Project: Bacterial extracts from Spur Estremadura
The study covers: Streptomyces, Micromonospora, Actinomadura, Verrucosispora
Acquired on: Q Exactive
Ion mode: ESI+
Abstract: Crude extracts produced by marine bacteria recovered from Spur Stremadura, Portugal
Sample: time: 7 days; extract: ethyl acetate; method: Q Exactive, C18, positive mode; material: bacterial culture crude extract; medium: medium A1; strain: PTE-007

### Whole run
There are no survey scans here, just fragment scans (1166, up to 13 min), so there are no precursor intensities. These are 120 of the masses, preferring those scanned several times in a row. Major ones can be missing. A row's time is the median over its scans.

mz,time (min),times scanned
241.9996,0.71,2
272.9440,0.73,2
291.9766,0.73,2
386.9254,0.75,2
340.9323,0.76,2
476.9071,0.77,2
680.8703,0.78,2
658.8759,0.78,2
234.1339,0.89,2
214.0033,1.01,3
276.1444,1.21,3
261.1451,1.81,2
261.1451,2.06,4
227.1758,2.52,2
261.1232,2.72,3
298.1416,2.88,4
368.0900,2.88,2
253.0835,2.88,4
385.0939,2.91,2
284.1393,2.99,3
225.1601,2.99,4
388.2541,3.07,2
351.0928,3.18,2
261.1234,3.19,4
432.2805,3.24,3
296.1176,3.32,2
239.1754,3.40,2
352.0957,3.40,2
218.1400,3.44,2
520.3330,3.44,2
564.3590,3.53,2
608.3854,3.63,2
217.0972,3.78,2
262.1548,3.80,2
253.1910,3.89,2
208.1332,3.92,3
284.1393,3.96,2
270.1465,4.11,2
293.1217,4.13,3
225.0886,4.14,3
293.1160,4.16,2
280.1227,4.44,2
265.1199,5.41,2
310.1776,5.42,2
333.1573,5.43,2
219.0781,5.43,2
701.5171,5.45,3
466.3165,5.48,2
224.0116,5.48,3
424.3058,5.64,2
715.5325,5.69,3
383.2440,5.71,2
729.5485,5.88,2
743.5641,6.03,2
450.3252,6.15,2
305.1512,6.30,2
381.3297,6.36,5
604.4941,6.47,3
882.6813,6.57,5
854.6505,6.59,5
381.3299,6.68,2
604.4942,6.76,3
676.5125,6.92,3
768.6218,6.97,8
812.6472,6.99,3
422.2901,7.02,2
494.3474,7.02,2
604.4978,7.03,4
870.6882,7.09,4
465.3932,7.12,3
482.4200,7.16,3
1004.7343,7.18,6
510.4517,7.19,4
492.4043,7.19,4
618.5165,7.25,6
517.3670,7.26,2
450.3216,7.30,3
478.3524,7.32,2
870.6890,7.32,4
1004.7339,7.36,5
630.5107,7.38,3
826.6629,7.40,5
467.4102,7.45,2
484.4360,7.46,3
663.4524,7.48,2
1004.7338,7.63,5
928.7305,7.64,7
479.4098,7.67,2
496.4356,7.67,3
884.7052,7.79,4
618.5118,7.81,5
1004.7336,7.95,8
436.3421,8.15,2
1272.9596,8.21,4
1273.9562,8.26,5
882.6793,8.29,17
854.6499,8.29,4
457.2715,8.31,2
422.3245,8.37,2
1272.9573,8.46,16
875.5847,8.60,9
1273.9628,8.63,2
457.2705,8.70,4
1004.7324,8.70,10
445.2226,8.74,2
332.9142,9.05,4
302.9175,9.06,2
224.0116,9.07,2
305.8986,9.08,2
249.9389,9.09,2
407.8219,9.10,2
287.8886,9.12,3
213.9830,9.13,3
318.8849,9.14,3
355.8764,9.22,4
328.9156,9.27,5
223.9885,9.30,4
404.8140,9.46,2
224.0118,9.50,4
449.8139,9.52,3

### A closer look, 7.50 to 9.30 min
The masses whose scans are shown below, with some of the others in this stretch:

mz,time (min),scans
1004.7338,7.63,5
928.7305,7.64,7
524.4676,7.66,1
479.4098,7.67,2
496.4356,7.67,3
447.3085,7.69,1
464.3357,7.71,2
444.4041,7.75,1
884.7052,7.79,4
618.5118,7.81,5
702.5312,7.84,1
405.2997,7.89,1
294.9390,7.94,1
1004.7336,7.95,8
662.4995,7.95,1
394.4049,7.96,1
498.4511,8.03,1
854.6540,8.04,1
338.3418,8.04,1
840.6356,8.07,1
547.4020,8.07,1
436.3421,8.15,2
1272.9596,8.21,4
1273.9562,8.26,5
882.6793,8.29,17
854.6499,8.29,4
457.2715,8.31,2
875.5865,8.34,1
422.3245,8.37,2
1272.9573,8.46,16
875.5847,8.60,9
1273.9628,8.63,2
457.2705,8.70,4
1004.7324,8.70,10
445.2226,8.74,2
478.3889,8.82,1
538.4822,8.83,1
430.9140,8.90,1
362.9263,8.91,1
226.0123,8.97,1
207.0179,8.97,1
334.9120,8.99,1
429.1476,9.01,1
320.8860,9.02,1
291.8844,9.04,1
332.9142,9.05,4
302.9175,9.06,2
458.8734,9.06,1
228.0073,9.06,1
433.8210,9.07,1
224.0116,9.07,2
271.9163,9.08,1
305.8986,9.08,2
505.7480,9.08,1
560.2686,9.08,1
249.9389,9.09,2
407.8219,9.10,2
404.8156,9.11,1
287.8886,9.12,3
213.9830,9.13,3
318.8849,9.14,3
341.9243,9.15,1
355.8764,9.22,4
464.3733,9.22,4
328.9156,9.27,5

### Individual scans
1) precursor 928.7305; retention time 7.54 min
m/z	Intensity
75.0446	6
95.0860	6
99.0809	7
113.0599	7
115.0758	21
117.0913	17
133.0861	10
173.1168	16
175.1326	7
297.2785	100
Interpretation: Small ions: 95.0860 C7H11+, 75.0446 C3H7O2+.

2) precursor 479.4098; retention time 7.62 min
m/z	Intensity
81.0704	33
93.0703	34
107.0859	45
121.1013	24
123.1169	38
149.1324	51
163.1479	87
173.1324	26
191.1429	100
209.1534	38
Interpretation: Best ion formula, uncertain: C30H55O4+. Another ion of the same compound would help confirm this.
Fragment ions:
81.0704 = C6H9+
93.0703 = C7H9+
107.0859 = C8H11+
121.1013 = C9H13+
123.1169 = C9H15+
149.1324 = C11H17+
163.1479 = C12H19+
173.1324 = C13H17+
191.1429 = C13H19O+
209.1534 = C13H21O2+

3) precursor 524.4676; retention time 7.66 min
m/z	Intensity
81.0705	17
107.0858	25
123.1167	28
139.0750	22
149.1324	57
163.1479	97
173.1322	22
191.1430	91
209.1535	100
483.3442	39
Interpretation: Tentative formulas, best first: C32H62NO4+ 0.78. Under C32H62NO4+: fragment formulas: 209.1535 C13H21O2+, 191.1430 C13H19O+, 173.1322 C13H17+, 163.1479 C12H19+, 149.1324 C11H17+, 139.0750 C8H11O2+, 123.1167 C9H15+, 107.0858 C8H11+, 81.0705 C6H9+.

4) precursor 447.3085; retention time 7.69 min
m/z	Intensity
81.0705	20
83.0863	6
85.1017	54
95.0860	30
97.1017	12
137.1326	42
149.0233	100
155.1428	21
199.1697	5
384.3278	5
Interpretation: Best ion formula, uncertain: C27H43O5+. This scan alone may not settle the call.
Fragment ions:
81.0705 = C6H9+
83.0863 = C6H11+
85.1017 = C6H13+
95.0860 = C7H11+
97.1017 = C7H13+
137.1326 = C10H17+
149.0233 = C8H5O3+
155.1428 = C10H19O+
199.1697 = C12H23O2+

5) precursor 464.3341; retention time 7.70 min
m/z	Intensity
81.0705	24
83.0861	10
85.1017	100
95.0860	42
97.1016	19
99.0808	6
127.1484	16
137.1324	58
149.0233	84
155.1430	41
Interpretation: Best ion formula, uncertain: C27H46NO5+. Another ion of the same compound would help confirm this.
Fragment ions:
81.0705 = C6H9+
83.0861 = C6H11+
85.1017 = C6H13+
95.0860 = C7H11+
97.1016 = C7H13+
99.0808 = C6H11O+
127.1484 = C9H19+
137.1324 = C10H17+
149.0233 = C8H5O3+
155.1430 = C10H19O+

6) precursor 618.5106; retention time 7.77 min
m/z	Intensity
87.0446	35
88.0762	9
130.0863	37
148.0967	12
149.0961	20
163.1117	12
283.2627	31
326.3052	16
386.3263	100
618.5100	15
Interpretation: Tentative formulas, best first: C38H68NO5+ 0.72. Under C38H68NO5+: fragments: 386.3263 C22H44NO4+, 326.3052 C20H40NO2+, 283.2627 C18H35O2+, 163.1117 C11H15O+, 149.0961 C10H13O+, 87.0446 C4H7O2+.

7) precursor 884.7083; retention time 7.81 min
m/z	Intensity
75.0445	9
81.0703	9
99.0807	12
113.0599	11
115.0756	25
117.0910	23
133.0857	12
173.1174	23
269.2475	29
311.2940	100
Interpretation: Small ions: 81.0703 C6H9+, 75.0445 C3H7O2+.

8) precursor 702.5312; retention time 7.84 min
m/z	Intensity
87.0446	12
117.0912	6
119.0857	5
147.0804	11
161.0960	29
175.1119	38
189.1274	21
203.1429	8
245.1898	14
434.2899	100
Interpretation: Tentative formulas, best first: C42H72NO7+ 0.44. Small ions: 87.0446 C4H7O2+.

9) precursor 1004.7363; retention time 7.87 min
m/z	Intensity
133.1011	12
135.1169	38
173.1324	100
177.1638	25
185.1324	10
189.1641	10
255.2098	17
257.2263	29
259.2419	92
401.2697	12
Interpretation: Best ion formula, uncertain: C65H98NO7+.
Fragment ions:
133.1011 = C10H13+
135.1169 = C10H15+
173.1324 = C13H17+
177.1638 = C13H21+
185.1324 = C14H17+
189.1641 = C14H21+
255.2098 = C19H27+
257.2263 = C19H29+
259.2419 = C19H31+
401.2697 = C25H37O4+

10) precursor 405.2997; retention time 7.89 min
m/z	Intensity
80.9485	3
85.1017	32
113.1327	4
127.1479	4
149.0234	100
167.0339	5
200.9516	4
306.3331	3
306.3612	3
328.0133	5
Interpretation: Tentatively 2-O-(6-methylheptyl) 1-O-nonyl benzene-1,2-dicarboxylate, CCCCCCCCCOC(=O)c1ccccc1C(=O)OCCCCCC(C)C or a related isomer (C25H40O4, [M+H]+). Likely class: Benzene and substituted derivatives.
Fragment ions:
85.1017 = C6H13+
149.0234 = C8H5O3+
167.0339 = C8H7O4+

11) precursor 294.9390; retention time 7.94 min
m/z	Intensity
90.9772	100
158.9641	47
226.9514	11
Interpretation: Likely salt cluster ion.

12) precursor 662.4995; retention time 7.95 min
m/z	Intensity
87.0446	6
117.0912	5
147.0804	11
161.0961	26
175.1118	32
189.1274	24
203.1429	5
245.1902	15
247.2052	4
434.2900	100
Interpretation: Best ion formula, uncertain: C39H68NO7+.
Fragment ions:
87.0446 = C4H7O2+
117.0912 = C6H13O2+
147.0804 = C10H11O+
161.0961 = C11H13O+
175.1118 = C12H15O+
189.1274 = C13H17O+
203.1429 = C14H19O+
245.1902 = C17H25O+
247.2052 = C17H27O+
434.2900 = C25H40NO5+

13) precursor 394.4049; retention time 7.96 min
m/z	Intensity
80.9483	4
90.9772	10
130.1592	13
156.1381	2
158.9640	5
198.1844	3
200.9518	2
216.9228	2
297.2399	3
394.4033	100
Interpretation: Best ion formula, uncertain: C26H52NO+.

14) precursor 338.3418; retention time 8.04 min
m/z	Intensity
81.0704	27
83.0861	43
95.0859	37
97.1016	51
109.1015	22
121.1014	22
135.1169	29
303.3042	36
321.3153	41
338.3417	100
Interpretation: C22H44NO+; most likely C22H43NO as [M+H]+. No structure assigned. Likely class: Fatty Acyls.
Fragment ions:
81.0704 = C6H9+
83.0861 = C6H11+
95.0859 = C7H11+
97.1016 = C7H13+
109.1015 = C8H13+
121.1014 = C9H13+
135.1169 = C10H15+
303.3042 = C22H39+ loss of H2O + NH3
321.3153 = C22H41O+ loss of NH3
338.3417 = C22H44NO+ (precursor)

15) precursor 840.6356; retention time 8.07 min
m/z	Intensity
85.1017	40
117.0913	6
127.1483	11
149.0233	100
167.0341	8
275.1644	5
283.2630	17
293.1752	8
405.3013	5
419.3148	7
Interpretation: Small ions: 127.1483 C9H19+, 85.1017 C6H13+.

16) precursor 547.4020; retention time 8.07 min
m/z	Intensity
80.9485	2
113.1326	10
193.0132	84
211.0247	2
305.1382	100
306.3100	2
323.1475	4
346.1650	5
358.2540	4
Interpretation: C33H55O6+; most likely C33H54O6 as [M+H]+. No structure assigned. Likely class: Benzene and substituted derivatives.
Fragment ions:
113.1326 = C8H17+
193.0132 = C9H5O5+
305.1382 = C17H21O5+

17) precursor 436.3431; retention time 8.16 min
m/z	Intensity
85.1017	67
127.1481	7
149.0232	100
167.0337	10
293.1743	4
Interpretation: Likely Diisononyl phthalate, CC(C)CCCCCCOC(=O)c1ccccc1C(=O)OCCCCCCC(C)C or a close isomer (C26H42O4, [M+NH4]+). Likely class: Benzene and substituted derivatives.
Fragment ions:
85.1017 = C6H13+
127.1481 = C9H19+
149.0232 = C8H5O3+
167.0337 = C8H7O4+
293.1743 = C17H25O4+

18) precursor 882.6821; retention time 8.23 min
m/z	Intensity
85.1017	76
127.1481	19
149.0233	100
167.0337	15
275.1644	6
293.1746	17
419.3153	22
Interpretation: C54H92NO8+; most likely C27H44O4 as [2M+NH4]+. No structure assigned. Another ion of the same compound would help confirm this.
Fragment ions:
85.1017 = C6H13+
127.1481 = C9H19+
149.0233 = C8H5O3+
167.0337 = C8H7O4+
275.1644 = C17H23O3+
293.1746 = C17H25O4+
419.3153 = C26H43O4+

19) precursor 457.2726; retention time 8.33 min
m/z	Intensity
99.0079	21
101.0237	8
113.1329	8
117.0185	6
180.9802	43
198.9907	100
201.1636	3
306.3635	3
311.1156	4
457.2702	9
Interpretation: Small ions: 113.1329 C8H17+, 101.0237 C4H5O3+, 99.0079 C4H3O3+.

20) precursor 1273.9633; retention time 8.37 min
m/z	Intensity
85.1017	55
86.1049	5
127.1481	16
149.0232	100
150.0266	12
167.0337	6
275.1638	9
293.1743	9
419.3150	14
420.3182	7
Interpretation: Small ions: 127.1481 C9H19+, 85.1017 C6H13+.

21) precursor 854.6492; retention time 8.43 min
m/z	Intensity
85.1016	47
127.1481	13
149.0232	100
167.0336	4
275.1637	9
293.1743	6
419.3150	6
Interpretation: Tentatively Diisononyl phthalate, CC(C)CCCCCCOC(=O)c1ccccc1C(=O)OCCCCCCC(C)C or a related isomer (C26H42O4, [2M+NH4]+). Another ion of the same compound would help confirm this.
Fragment ions:
85.1016 = C6H13+
127.1481 = C9H19+
149.0232 = C8H5O3+
275.1637 = C17H23O3+
293.1743 = C17H25O4+
419.3150 = C26H43O4+

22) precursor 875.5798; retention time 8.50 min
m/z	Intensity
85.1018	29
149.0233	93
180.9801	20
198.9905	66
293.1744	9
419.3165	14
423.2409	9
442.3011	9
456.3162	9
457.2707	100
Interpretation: Small ions: 85.1018 C6H13+.

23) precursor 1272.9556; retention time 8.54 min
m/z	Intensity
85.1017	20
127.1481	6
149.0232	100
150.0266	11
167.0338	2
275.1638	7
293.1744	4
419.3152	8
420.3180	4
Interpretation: Small ions: 127.1481 C9H19+, 85.1017 C6H13+.

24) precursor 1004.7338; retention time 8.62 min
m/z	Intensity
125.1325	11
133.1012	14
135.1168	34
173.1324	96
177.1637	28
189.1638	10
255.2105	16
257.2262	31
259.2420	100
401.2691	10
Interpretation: Best ion formula, uncertain: C65H98NO7+.
Fragment ions:
125.1325 = C9H17+
133.1012 = C10H13+
135.1168 = C10H15+
173.1324 = C13H17+
177.1637 = C13H21+
189.1638 = C14H21+
255.2105 = C19H27+
257.2262 = C19H29+
259.2420 = C19H31+
401.2691 = C25H37O4+

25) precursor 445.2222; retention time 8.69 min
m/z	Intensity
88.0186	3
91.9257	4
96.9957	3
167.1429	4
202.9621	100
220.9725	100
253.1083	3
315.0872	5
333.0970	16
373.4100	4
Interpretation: Likely Docusate, CCCCC(CC)COC(=O)CC(C(=O)OCC(CC)CCCC)S(=O)(=O)O (C20H38O7S, [M+Na]+). Likely class: Fatty Acyls.
Fragment ions:
167.1429 = C11H19O+
202.9621 = C4H4NaO6S+
220.9725 = C4H6NaO7S+
315.0872 = C12H20NaO6S+
333.0970 = C12H22NaO7S+
Ranked candidates for C20H38O7S [M+Na]+:
Docusate, CCCCC(CC)COC(=O)CC(C(=O)OCC(CC)CCCC)S(=O)(=O)O (0.89)
not listed (0.11)

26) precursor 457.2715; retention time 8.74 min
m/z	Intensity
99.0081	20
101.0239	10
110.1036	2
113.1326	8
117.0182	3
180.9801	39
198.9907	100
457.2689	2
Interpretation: Best ion formula, uncertain: C26H42KO4+. Another ion of the same compound would help confirm this. Much of the strong signal is not assigned to this ion.

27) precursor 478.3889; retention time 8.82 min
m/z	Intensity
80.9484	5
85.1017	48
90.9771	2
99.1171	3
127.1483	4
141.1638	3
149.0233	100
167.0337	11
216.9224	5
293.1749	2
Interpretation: C29H52NO4+; most likely C29H48O4 as [M+NH4]+. No structure assigned. Likely class: Benzene and substituted derivatives.
Fragment ions:
85.1017 = C6H13+
127.1483 = C9H19+
149.0233 = C8H5O3+
167.0337 = C8H7O4+

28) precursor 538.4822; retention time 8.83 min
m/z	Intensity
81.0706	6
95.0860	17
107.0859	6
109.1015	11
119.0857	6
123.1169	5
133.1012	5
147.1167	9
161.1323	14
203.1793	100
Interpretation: Best ion formula, uncertain: C33H64NO4+.
Fragment ions:
81.0706 = C6H9+
95.0860 = C7H11+
107.0859 = C8H11+
109.1015 = C8H13+
119.0857 = C9H11+
123.1169 = C9H15+
133.1012 = C10H13+
147.1167 = C11H15+
161.1323 = C12H17+
203.1793 = C15H23+

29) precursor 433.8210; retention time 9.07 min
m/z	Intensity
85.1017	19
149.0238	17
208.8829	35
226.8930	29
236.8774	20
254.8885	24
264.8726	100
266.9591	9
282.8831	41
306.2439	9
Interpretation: Likely inorganic or metal-containing ion.

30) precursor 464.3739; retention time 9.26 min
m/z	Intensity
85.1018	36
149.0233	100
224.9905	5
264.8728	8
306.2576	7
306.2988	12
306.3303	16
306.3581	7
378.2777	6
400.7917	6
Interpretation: C28H50NO4+; most likely C28H46O4 as [M+NH4]+. No structure assigned. Likely class: Benzene and substituted derivatives.
Fragment ions:
85.1018 = C6H13+
149.0233 = C8H5O3+
Ranked candidates for C28H46O4 [M+NH4]+:
Didecyl phthalate, CCCCCCCCCCOC(=O)c1ccccc1C(=O)OCCCCCCCCCC (0.29)
2-(15-methyl-6-propylhexadecan-7-yl)oxycarbonylbenzoic acid, CCCCCC(CCC)C(CCCCCCCC(C)C)OC(=O)c1ccccc1C(=O)O (0.03)
not listed (0.68)

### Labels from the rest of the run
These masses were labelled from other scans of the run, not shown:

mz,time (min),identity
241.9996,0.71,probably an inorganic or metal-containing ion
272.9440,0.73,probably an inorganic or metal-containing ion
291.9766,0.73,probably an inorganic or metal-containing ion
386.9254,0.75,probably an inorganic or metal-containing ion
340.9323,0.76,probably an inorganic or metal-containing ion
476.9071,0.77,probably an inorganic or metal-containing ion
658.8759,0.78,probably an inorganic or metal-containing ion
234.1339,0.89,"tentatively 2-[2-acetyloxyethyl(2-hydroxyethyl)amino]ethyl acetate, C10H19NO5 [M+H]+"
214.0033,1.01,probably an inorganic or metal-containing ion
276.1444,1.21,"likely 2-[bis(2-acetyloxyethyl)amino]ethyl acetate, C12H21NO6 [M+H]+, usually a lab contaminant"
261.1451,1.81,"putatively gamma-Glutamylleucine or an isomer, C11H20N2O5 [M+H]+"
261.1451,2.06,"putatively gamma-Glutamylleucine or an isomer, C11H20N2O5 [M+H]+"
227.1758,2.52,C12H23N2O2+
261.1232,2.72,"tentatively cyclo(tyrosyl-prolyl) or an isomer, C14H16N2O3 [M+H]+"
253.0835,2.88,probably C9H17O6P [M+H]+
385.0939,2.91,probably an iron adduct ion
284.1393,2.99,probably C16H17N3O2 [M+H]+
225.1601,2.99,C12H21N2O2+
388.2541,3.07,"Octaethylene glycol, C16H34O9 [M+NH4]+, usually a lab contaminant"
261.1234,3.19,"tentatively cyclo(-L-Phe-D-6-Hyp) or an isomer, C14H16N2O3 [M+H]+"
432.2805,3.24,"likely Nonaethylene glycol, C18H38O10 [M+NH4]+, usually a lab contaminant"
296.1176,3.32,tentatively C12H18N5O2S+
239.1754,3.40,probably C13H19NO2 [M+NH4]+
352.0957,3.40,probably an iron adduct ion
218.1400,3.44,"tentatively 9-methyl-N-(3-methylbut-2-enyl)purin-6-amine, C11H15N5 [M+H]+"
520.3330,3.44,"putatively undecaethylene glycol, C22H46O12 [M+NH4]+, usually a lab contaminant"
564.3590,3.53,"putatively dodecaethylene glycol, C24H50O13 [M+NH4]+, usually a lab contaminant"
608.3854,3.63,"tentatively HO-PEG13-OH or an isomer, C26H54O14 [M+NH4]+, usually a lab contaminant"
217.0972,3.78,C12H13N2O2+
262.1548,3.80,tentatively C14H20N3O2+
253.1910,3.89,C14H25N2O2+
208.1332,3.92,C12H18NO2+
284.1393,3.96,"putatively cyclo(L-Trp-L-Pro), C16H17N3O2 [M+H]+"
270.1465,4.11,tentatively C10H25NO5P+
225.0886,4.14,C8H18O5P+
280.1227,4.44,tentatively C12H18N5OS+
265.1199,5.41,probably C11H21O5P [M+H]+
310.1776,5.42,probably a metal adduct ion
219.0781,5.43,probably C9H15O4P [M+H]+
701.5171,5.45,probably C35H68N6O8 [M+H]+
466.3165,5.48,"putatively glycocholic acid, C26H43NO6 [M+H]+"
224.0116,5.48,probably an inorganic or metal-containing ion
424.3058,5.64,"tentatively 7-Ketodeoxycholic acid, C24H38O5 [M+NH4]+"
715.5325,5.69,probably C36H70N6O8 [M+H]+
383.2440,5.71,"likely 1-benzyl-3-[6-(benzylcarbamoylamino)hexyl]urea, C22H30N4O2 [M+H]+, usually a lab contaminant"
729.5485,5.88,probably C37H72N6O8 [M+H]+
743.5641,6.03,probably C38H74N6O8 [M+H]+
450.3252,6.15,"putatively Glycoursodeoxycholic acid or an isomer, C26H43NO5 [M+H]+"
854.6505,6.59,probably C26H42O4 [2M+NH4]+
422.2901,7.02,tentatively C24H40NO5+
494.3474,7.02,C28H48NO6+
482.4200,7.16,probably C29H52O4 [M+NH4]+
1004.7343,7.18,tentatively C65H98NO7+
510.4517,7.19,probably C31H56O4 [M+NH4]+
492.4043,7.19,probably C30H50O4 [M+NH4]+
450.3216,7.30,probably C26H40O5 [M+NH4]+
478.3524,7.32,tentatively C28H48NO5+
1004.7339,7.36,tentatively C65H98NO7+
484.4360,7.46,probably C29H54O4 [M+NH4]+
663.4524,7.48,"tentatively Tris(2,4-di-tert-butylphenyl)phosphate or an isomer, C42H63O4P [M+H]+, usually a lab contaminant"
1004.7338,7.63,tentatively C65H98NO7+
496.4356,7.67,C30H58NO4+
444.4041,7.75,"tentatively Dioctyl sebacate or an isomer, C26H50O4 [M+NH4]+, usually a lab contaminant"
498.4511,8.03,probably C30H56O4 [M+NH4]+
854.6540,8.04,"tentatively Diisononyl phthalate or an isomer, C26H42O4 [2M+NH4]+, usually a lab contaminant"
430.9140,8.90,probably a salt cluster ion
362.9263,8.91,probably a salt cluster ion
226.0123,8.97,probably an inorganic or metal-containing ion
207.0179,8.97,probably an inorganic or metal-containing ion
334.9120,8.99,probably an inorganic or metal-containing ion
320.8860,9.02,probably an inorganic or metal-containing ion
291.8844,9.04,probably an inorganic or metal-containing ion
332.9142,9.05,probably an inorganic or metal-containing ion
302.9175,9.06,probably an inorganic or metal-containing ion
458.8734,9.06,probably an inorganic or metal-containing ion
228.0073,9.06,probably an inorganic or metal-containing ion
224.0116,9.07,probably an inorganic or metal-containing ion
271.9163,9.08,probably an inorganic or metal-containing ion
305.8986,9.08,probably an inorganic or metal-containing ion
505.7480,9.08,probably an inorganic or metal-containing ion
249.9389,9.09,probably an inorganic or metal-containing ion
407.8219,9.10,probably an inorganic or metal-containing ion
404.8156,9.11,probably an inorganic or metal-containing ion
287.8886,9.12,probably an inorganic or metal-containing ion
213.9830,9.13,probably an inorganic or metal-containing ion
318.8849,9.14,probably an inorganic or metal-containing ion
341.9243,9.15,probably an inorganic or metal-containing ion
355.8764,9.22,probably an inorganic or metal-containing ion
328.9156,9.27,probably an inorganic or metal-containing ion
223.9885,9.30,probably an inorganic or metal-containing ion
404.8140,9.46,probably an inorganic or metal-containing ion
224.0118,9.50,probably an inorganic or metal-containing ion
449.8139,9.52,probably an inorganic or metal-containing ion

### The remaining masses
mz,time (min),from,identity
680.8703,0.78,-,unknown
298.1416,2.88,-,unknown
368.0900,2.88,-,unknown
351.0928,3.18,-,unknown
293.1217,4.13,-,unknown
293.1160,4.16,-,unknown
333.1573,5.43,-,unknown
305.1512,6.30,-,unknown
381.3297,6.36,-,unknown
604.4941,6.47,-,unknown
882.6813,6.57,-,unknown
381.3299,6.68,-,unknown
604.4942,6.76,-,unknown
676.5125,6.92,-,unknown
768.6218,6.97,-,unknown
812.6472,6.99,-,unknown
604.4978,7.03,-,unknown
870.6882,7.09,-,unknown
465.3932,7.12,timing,probably [M+H]+ of the molecule that gives 482.4200 (C29H52O4)
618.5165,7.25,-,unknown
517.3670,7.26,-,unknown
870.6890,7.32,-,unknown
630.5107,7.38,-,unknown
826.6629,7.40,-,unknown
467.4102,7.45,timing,probably [M+H]+ of the molecule that gives 484.4360 (C29H54O4)
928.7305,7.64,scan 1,unknown
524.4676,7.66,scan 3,unknown
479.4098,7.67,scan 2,tentatively C30H55O4+
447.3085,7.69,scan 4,tentatively C27H43O5+
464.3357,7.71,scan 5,tentatively C27H46NO5+
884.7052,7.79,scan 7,unknown
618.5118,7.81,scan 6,unknown
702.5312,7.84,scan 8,unknown
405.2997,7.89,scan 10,"tentatively 2-O-(6-methylheptyl) 1-O-nonyl benzene-1,2-dicarboxylate or an isomer, C25H40O4 [M+H]+, usually a lab contaminant"
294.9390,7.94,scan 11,probably a salt cluster ion
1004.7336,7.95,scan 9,tentatively C65H98NO7+
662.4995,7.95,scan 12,tentatively C39H68NO7+
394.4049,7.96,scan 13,tentatively C26H52NO+
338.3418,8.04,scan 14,probably C22H43NO [M+H]+
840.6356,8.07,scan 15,unknown
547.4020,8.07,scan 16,probably C33H54O6 [M+H]+
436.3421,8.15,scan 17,"likely Diisononyl phthalate or an isomer, C26H42O4 [M+NH4]+, usually a lab contaminant"
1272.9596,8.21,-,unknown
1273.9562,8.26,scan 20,unknown
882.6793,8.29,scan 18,probably C27H44O4 [2M+NH4]+
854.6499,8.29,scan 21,"tentatively Diisononyl phthalate or an isomer, C26H42O4 [2M+NH4]+, usually a lab contaminant"
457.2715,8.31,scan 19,unknown
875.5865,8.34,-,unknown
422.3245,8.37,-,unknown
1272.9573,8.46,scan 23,unknown
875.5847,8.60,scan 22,unknown
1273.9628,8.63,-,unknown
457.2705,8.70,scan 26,tentatively C26H42KO4+ (the spectrum may be mixed)
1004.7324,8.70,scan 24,tentatively C65H98NO7+
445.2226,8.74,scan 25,"likely Docusate, C20H38O7S [M+Na]+, usually a lab contaminant"
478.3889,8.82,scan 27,probably C29H48O4 [M+NH4]+
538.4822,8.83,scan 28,tentatively C33H64NO4+
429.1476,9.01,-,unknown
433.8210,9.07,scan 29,probably an inorganic or metal-containing ion
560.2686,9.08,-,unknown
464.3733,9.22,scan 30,probably C28H46O4 [M+NH4]+

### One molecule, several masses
- At 7.16 min, 2 masses probably come from one molecule, C29H52O4: 482.4200 [M+NH4]+ and 465.3932 [M+H]+.
- At 7.46 min, 2 masses probably come from one molecule, C29H54O4: 484.4360 [M+NH4]+ and 467.4102 [M+H]+.